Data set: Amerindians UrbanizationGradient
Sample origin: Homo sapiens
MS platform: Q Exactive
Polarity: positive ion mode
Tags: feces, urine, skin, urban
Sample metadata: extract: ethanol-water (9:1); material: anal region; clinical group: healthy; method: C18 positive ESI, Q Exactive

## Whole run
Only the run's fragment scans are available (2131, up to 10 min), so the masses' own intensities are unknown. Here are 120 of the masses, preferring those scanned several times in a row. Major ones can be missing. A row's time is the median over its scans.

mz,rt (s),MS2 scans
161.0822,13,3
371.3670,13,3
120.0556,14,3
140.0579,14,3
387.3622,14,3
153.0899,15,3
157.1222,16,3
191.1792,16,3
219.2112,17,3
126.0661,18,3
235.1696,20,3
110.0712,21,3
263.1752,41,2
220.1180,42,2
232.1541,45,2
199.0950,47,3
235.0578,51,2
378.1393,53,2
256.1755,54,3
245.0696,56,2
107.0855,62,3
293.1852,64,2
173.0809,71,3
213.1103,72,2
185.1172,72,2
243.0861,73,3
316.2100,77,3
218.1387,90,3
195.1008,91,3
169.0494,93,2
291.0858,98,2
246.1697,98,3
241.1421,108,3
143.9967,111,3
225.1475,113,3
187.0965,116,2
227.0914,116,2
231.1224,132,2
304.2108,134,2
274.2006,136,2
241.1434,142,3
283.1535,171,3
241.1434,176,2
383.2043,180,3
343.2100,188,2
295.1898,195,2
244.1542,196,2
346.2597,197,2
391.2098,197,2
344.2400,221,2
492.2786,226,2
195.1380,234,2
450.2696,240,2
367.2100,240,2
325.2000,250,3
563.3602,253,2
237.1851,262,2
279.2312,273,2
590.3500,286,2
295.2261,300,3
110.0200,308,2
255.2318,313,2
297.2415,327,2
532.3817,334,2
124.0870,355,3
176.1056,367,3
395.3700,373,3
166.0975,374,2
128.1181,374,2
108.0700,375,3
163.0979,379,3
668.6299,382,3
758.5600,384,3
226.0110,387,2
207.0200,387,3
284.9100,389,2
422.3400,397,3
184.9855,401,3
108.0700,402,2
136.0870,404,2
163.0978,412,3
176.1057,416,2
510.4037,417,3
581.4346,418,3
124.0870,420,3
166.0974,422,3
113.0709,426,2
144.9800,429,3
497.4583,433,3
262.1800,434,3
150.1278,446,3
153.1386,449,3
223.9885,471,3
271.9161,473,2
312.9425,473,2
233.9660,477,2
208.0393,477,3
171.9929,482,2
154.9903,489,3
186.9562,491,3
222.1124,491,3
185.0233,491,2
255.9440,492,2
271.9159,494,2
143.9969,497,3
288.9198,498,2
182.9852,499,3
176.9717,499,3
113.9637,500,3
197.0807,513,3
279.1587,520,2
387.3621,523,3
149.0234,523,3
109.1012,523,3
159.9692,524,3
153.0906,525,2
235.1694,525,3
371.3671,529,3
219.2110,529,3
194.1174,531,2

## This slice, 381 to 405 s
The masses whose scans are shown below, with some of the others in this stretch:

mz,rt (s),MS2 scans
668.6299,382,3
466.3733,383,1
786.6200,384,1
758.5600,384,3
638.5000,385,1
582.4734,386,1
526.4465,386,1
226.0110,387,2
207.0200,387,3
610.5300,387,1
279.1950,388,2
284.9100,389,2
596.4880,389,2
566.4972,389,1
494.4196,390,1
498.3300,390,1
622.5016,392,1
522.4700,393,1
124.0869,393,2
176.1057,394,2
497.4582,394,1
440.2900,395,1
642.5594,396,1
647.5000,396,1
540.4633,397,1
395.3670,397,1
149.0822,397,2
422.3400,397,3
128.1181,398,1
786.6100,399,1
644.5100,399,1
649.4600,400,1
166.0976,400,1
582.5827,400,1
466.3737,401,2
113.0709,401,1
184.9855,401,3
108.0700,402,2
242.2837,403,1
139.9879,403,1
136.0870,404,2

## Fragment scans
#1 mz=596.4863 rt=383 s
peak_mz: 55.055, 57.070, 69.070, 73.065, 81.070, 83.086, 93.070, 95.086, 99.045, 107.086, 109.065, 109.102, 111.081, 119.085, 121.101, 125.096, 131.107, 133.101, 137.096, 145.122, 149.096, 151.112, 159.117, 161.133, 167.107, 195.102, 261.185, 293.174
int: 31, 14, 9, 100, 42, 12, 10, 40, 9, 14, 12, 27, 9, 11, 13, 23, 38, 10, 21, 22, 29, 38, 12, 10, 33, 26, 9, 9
Likely formula C35H62O6 ([M+NH4]+, ion C35H66NO6+). A better scan would help confirm this. Estimated probability 0.79.
Fragment ions:
- m/z 293.174 C17H25O4+
- m/z 261.185 C17H25O2+
- m/z 195.102 C11H15O3+
- m/z 167.107 C10H15O2+
- m/z 161.133 C12H17+
- m/z 159.117 C12H15+
- m/z 151.112 C10H15O+
- m/z 149.096 C10H13O+
- m/z 145.122 C8H17O2+
- m/z 137.096 C9H13O+
- m/z 131.107 C7H15O2+
- m/z 119.085 C9H11+
- m/z 111.081 C7H11O+
- m/z 109.102 C8H13+
- m/z 109.065 C7H9O+
- m/z 107.086 C8H11+
- m/z 99.045 C5H7O2+
- m/z 95.086 C7H11+
- m/z 93.070 C7H9+
- m/z 83.086 C6H11+
- m/z 81.070 C6H9+
- m/z 73.065 C4H9O+
- m/z 69.070 C5H9+
- m/z 57.070 C4H9+
- m/z 55.055 C4H7+

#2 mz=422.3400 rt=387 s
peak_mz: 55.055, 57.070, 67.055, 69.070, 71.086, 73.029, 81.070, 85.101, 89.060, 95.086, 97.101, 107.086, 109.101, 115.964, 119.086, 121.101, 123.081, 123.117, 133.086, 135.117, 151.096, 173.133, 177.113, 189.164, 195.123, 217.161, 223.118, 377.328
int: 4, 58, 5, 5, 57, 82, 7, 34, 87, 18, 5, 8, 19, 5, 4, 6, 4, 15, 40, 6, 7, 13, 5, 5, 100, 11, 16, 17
Low-mass fragments fit 173.133 C13H17+, 135.117 C10H15+, 123.117 C9H15+, 109.101 C8H13+, 107.086 C8H11+, 95.086 C7H11+, 89.060 C4H9O2+, 85.101 C6H13+, 81.070 C6H9+, 73.029 C3H5O2+, 71.086 C5H11+, 69.070 C5H9+, 57.070 C4H9+. Possible markers: 89.060 (polyethylene glycol unit).

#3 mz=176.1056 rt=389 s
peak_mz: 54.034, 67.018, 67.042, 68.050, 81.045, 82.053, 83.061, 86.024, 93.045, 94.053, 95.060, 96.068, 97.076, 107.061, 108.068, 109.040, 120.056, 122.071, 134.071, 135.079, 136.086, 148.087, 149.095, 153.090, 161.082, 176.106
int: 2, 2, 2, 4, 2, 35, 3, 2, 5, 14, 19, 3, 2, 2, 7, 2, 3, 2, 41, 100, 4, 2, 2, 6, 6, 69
Ion formula probably C9H15NNaO+. Another ion of the same compound would help confirm this.

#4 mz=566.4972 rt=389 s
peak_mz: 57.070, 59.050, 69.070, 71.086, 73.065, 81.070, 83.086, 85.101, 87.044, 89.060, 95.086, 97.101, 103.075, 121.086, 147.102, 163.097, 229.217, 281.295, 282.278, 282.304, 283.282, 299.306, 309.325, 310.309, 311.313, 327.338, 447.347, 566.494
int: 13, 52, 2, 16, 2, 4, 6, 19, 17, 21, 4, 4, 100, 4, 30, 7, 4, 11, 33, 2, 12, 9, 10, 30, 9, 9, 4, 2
Ion formula probably C31H68NO7+. Estimated probability 0.57.
Fragment ions:
- m/z 566.494 precursor
- m/z 282.278 C18H36NO+
- m/z 229.217 C14H29O2+
- m/z 163.097 C7H15O4+
- m/z 147.102 C7H15O3+
- m/z 103.075 C5H11O2+
- m/z 95.086 C7H11+
- m/z 87.044 C4H7O2+
- m/z 85.101 C6H13+
- m/z 83.086 C6H11+
- m/z 71.086 C5H11+
- m/z 59.050 C3H7O+
- m/z 57.070 C4H9+

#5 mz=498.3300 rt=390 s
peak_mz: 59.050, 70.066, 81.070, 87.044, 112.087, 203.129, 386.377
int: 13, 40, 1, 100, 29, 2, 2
Ion formula probably C23H48NO10+. A better scan would help confirm this. Estimated probability 0.65.
Fragment ions:
- m/z 87.044 C4H7O2+
- m/z 59.050 C3H7O+

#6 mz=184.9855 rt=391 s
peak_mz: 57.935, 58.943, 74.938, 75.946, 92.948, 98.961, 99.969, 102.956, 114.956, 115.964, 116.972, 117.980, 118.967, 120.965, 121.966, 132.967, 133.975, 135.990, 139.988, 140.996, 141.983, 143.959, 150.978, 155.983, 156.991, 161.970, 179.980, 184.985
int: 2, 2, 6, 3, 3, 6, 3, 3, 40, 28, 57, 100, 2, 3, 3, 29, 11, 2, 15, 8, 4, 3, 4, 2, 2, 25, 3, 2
Likely inorganic or metal-containing ion. Estimated probability 0.80.

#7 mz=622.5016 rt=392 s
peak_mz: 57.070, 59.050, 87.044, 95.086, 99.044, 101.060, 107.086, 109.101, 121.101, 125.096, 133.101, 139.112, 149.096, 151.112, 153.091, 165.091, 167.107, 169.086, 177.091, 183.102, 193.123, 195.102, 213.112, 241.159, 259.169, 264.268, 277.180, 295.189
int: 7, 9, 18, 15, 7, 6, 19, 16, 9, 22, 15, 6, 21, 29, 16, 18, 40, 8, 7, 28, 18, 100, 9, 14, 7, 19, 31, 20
Low-mass fragments fit 149.096 C10H13O+, 139.112 C9H15O+, 109.101 C8H13+, 107.086 C8H11+, 95.086 C7H11+, 87.044 C4H7O2+, 59.050 C3H7O+, 57.070 C4H9+. Candidate ion formulas, none certain: C37H68NO6+, score 0.37.

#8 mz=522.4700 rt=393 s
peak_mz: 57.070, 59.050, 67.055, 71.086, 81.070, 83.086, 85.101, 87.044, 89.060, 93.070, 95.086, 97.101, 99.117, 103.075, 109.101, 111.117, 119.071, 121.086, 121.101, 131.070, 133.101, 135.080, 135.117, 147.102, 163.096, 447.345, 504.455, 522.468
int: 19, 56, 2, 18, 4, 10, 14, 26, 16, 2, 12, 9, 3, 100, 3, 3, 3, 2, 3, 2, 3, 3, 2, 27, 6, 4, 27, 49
Low-mass fragments fit 97.101 C7H13+, 95.086 C7H11+, 89.060 C4H9O2+, 87.044 C4H7O2+, 85.101 C6H13+, 83.086 C6H11+, 71.086 C5H11+, 59.050 C3H7O+, 57.070 C4H9+. Possible markers: 89.060 (polyethylene glycol unit).

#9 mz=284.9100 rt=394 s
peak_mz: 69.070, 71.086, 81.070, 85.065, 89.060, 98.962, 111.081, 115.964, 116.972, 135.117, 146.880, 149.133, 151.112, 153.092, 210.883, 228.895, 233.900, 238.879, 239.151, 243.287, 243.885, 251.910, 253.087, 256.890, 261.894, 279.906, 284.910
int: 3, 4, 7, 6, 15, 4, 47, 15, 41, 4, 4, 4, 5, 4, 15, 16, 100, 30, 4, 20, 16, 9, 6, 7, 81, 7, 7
Likely inorganic or metal-containing ion. Estimated probability 0.80.

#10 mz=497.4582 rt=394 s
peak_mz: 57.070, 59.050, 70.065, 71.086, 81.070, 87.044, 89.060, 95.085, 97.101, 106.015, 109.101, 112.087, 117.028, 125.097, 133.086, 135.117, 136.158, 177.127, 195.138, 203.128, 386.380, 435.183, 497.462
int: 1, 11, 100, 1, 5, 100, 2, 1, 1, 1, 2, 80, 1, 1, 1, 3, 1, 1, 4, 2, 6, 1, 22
Low-mass fragments fit 112.087 C5H10N3+, 87.044 C4H7O2+, 81.070 C6H9+, 70.065 C4H8N+, 59.050 C3H7O+. Possible markers: 70.065 (proline immonium).

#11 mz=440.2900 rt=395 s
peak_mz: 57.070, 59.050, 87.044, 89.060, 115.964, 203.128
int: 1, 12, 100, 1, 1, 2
Low-mass fragments fit 87.044 C4H7O2+, 59.050 C3H7O+. Candidate ion formulas, none certain: C24H43NO4P+, score 0.13.

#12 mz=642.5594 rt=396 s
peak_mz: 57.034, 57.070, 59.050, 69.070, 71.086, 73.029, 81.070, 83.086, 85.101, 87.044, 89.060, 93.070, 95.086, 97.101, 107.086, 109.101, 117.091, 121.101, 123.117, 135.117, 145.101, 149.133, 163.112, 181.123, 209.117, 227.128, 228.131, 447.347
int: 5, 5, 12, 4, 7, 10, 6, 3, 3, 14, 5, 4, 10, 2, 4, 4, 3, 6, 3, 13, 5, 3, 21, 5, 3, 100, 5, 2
Low-mass fragments fit 163.112 C11H15O+, 145.101 C11H13+, 135.117 C10H15+, 95.086 C7H11+, 87.044 C4H7O2+, 81.070 C6H9+, 73.029 C3H5O2+, 71.086 C5H11+, 59.050 C3H7O+.

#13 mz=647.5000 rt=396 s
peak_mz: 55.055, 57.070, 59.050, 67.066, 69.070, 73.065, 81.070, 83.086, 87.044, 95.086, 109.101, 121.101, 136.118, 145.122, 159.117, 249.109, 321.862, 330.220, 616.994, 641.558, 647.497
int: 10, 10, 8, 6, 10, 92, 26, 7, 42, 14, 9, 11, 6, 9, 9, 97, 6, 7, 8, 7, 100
Low-mass fragments fit 159.117 C12H15+, 109.101 C8H13+, 95.086 C7H11+, 87.044 C4H7O2+, 83.086 C6H11+, 81.070 C6H9+, 73.065 C4H9O+, 69.070 C5H9+, 59.050 C3H7O+, 57.070 C4H9+, 55.055 C4H7+. Candidate ion formulas, none certain: C38H67N2O6+, score 0.30.

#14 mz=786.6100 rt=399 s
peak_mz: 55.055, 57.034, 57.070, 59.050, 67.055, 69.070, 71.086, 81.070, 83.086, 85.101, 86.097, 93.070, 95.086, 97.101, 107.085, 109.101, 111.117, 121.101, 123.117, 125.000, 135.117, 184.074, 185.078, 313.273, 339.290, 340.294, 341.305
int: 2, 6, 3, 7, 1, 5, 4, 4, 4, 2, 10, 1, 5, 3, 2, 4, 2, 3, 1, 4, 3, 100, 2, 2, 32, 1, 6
Low-mass fragments fit 95.086 C7H11+, 86.097 C5H12N+, 59.050 C3H7O+, 57.034 C3H5O+.

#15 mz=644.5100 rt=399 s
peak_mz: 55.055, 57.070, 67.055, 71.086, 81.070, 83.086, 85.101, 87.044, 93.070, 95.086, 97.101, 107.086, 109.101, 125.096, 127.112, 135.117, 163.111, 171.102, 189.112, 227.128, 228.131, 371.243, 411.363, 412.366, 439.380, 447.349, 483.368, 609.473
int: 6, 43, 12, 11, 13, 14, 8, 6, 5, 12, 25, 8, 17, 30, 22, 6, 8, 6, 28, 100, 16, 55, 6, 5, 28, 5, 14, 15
Likely formula C36H66O8 ([M+NH4]+, ion C36H70NO8+). Estimated probability 1.00. Class: Glycerolipids.
Fragment ions:
- m/z 609.473 C36H65O7+ (H2O + NH3 lost)
- m/z 483.368 C28H51O6+ (C8H19NO2 lost)
- m/z 439.380 C27H51O4+
- m/z 371.243 C20H35O6+
- m/z 227.128 C12H19O4+
- m/z 189.112 C9H17O4+
- m/z 171.102 C9H15O3+
- m/z 163.111 C11H15O+
- m/z 135.117 C10H15+
- m/z 127.112 C8H15O+
- m/z 109.101 C8H13+
- m/z 107.086 C8H11+
- m/z 97.101 C7H13+
- m/z 95.086 C7H11+
- m/z 93.070 C7H9+
- m/z 87.044 C4H7O2+
- m/z 85.101 C6H13+
- m/z 83.086 C6H11+
- m/z 81.070 C6H9+
- m/z 71.086 C5H11+
- m/z 67.055 C5H7+
- m/z 57.070 C4H9+
- m/z 55.055 C4H7+

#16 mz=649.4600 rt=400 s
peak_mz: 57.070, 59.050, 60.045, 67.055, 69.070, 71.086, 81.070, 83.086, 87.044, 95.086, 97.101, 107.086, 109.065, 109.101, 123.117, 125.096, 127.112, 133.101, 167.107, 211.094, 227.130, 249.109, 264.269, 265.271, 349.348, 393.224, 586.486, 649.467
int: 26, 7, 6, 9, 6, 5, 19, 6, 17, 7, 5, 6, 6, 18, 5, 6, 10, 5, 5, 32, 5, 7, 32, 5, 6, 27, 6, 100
Low-mass fragments fit 123.117 C9H15+, 109.101 C8H13+, 107.086 C8H11+, 97.101 C7H13+, 95.086 C7H11+, 87.044 C4H7O2+, 83.086 C6H11+, 81.070 C6H9+, 71.086 C5H11+, 69.070 C5H9+, 67.055 C5H7+, 60.045 C2H6NO+, 59.050 C3H7O+, 57.070 C4H9+.

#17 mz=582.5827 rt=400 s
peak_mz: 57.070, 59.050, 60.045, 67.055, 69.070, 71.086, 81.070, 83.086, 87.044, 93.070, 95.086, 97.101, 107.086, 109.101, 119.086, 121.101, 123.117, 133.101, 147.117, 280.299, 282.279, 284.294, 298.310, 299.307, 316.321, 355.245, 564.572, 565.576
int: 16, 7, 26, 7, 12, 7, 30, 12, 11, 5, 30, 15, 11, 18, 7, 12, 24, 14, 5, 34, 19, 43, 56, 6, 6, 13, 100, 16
Probably Cer 37:0;O2, C37H75NO3, as [M+H]+. Estimated probability 0.76.
Fragment ions:
- m/z 564.572 C37H74NO2+ (H2O lost)
- m/z 316.321 C19H42NO2+
- m/z 298.310 C19H40NO+
- m/z 284.294 C18H38NO+
- m/z 282.279 C18H36NO+
- m/z 280.299 C19H38N+
- m/z 147.117 C11H15+
- m/z 123.117 C9H15+
- m/z 119.086 C9H11+
- m/z 109.101 C8H13+
- m/z 107.086 C8H11+
- m/z 97.101 C7H13+
- m/z 95.086 C7H11+
- m/z 93.070 C7H9+
- m/z 87.044 C4H7O2+
- m/z 83.086 C6H11+
- m/z 81.070 C6H9+
- m/z 71.086 C5H11+
- m/z 69.070 C5H9+
- m/z 67.055 C5H7+
- m/z 60.045 C2H6NO+
- m/z 59.050 C3H7O+
- m/z 57.070 C4H9+

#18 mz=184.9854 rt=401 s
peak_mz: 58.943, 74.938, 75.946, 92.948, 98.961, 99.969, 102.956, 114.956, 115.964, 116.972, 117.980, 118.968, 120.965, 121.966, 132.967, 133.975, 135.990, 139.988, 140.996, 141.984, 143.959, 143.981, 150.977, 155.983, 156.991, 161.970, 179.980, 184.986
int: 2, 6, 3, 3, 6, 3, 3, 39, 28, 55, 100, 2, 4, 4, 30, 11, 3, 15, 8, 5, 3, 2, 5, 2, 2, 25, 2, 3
Likely inorganic or metal-containing ion. Estimated probability 0.80.

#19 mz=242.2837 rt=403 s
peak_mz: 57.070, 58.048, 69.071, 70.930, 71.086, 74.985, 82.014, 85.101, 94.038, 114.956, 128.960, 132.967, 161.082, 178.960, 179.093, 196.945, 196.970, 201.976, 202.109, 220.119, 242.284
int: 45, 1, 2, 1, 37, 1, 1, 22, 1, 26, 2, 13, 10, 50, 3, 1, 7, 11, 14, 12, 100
The ion is C16H36N+.

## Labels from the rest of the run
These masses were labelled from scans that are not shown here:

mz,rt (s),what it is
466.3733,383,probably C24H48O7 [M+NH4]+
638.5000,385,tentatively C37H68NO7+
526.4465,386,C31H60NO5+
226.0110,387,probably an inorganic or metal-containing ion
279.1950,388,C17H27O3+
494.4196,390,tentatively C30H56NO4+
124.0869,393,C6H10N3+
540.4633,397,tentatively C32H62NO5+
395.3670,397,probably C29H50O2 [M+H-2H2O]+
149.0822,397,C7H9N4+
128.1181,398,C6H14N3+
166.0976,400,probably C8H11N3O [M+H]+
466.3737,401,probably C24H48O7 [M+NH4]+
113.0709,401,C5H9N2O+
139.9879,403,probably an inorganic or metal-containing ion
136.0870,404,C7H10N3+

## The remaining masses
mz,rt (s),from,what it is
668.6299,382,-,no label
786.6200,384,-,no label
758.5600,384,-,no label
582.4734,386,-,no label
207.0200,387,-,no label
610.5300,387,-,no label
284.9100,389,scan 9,probably an inorganic or metal-containing ion
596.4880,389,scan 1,probably C35H62O6 [M+NH4]+
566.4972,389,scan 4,tentatively C31H68NO7+
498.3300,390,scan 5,tentatively C23H48NO10+
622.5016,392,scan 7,no label
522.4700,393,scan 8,no label
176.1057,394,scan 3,tentatively C9H15NNaO+
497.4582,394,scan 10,no label
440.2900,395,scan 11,no label
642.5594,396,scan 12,no label
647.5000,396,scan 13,no label
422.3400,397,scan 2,no label
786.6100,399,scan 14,no label
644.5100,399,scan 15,probably C36H66O8 [M+NH4]+
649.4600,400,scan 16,no label
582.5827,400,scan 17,"likely Cer 37:0;O2, C37H75NO3 [M+H]+"
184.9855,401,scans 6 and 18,probably an inorganic or metal-containing ion
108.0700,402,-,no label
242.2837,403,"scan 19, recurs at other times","probably C16H36N+ (perhaps background, or a peak's tail)"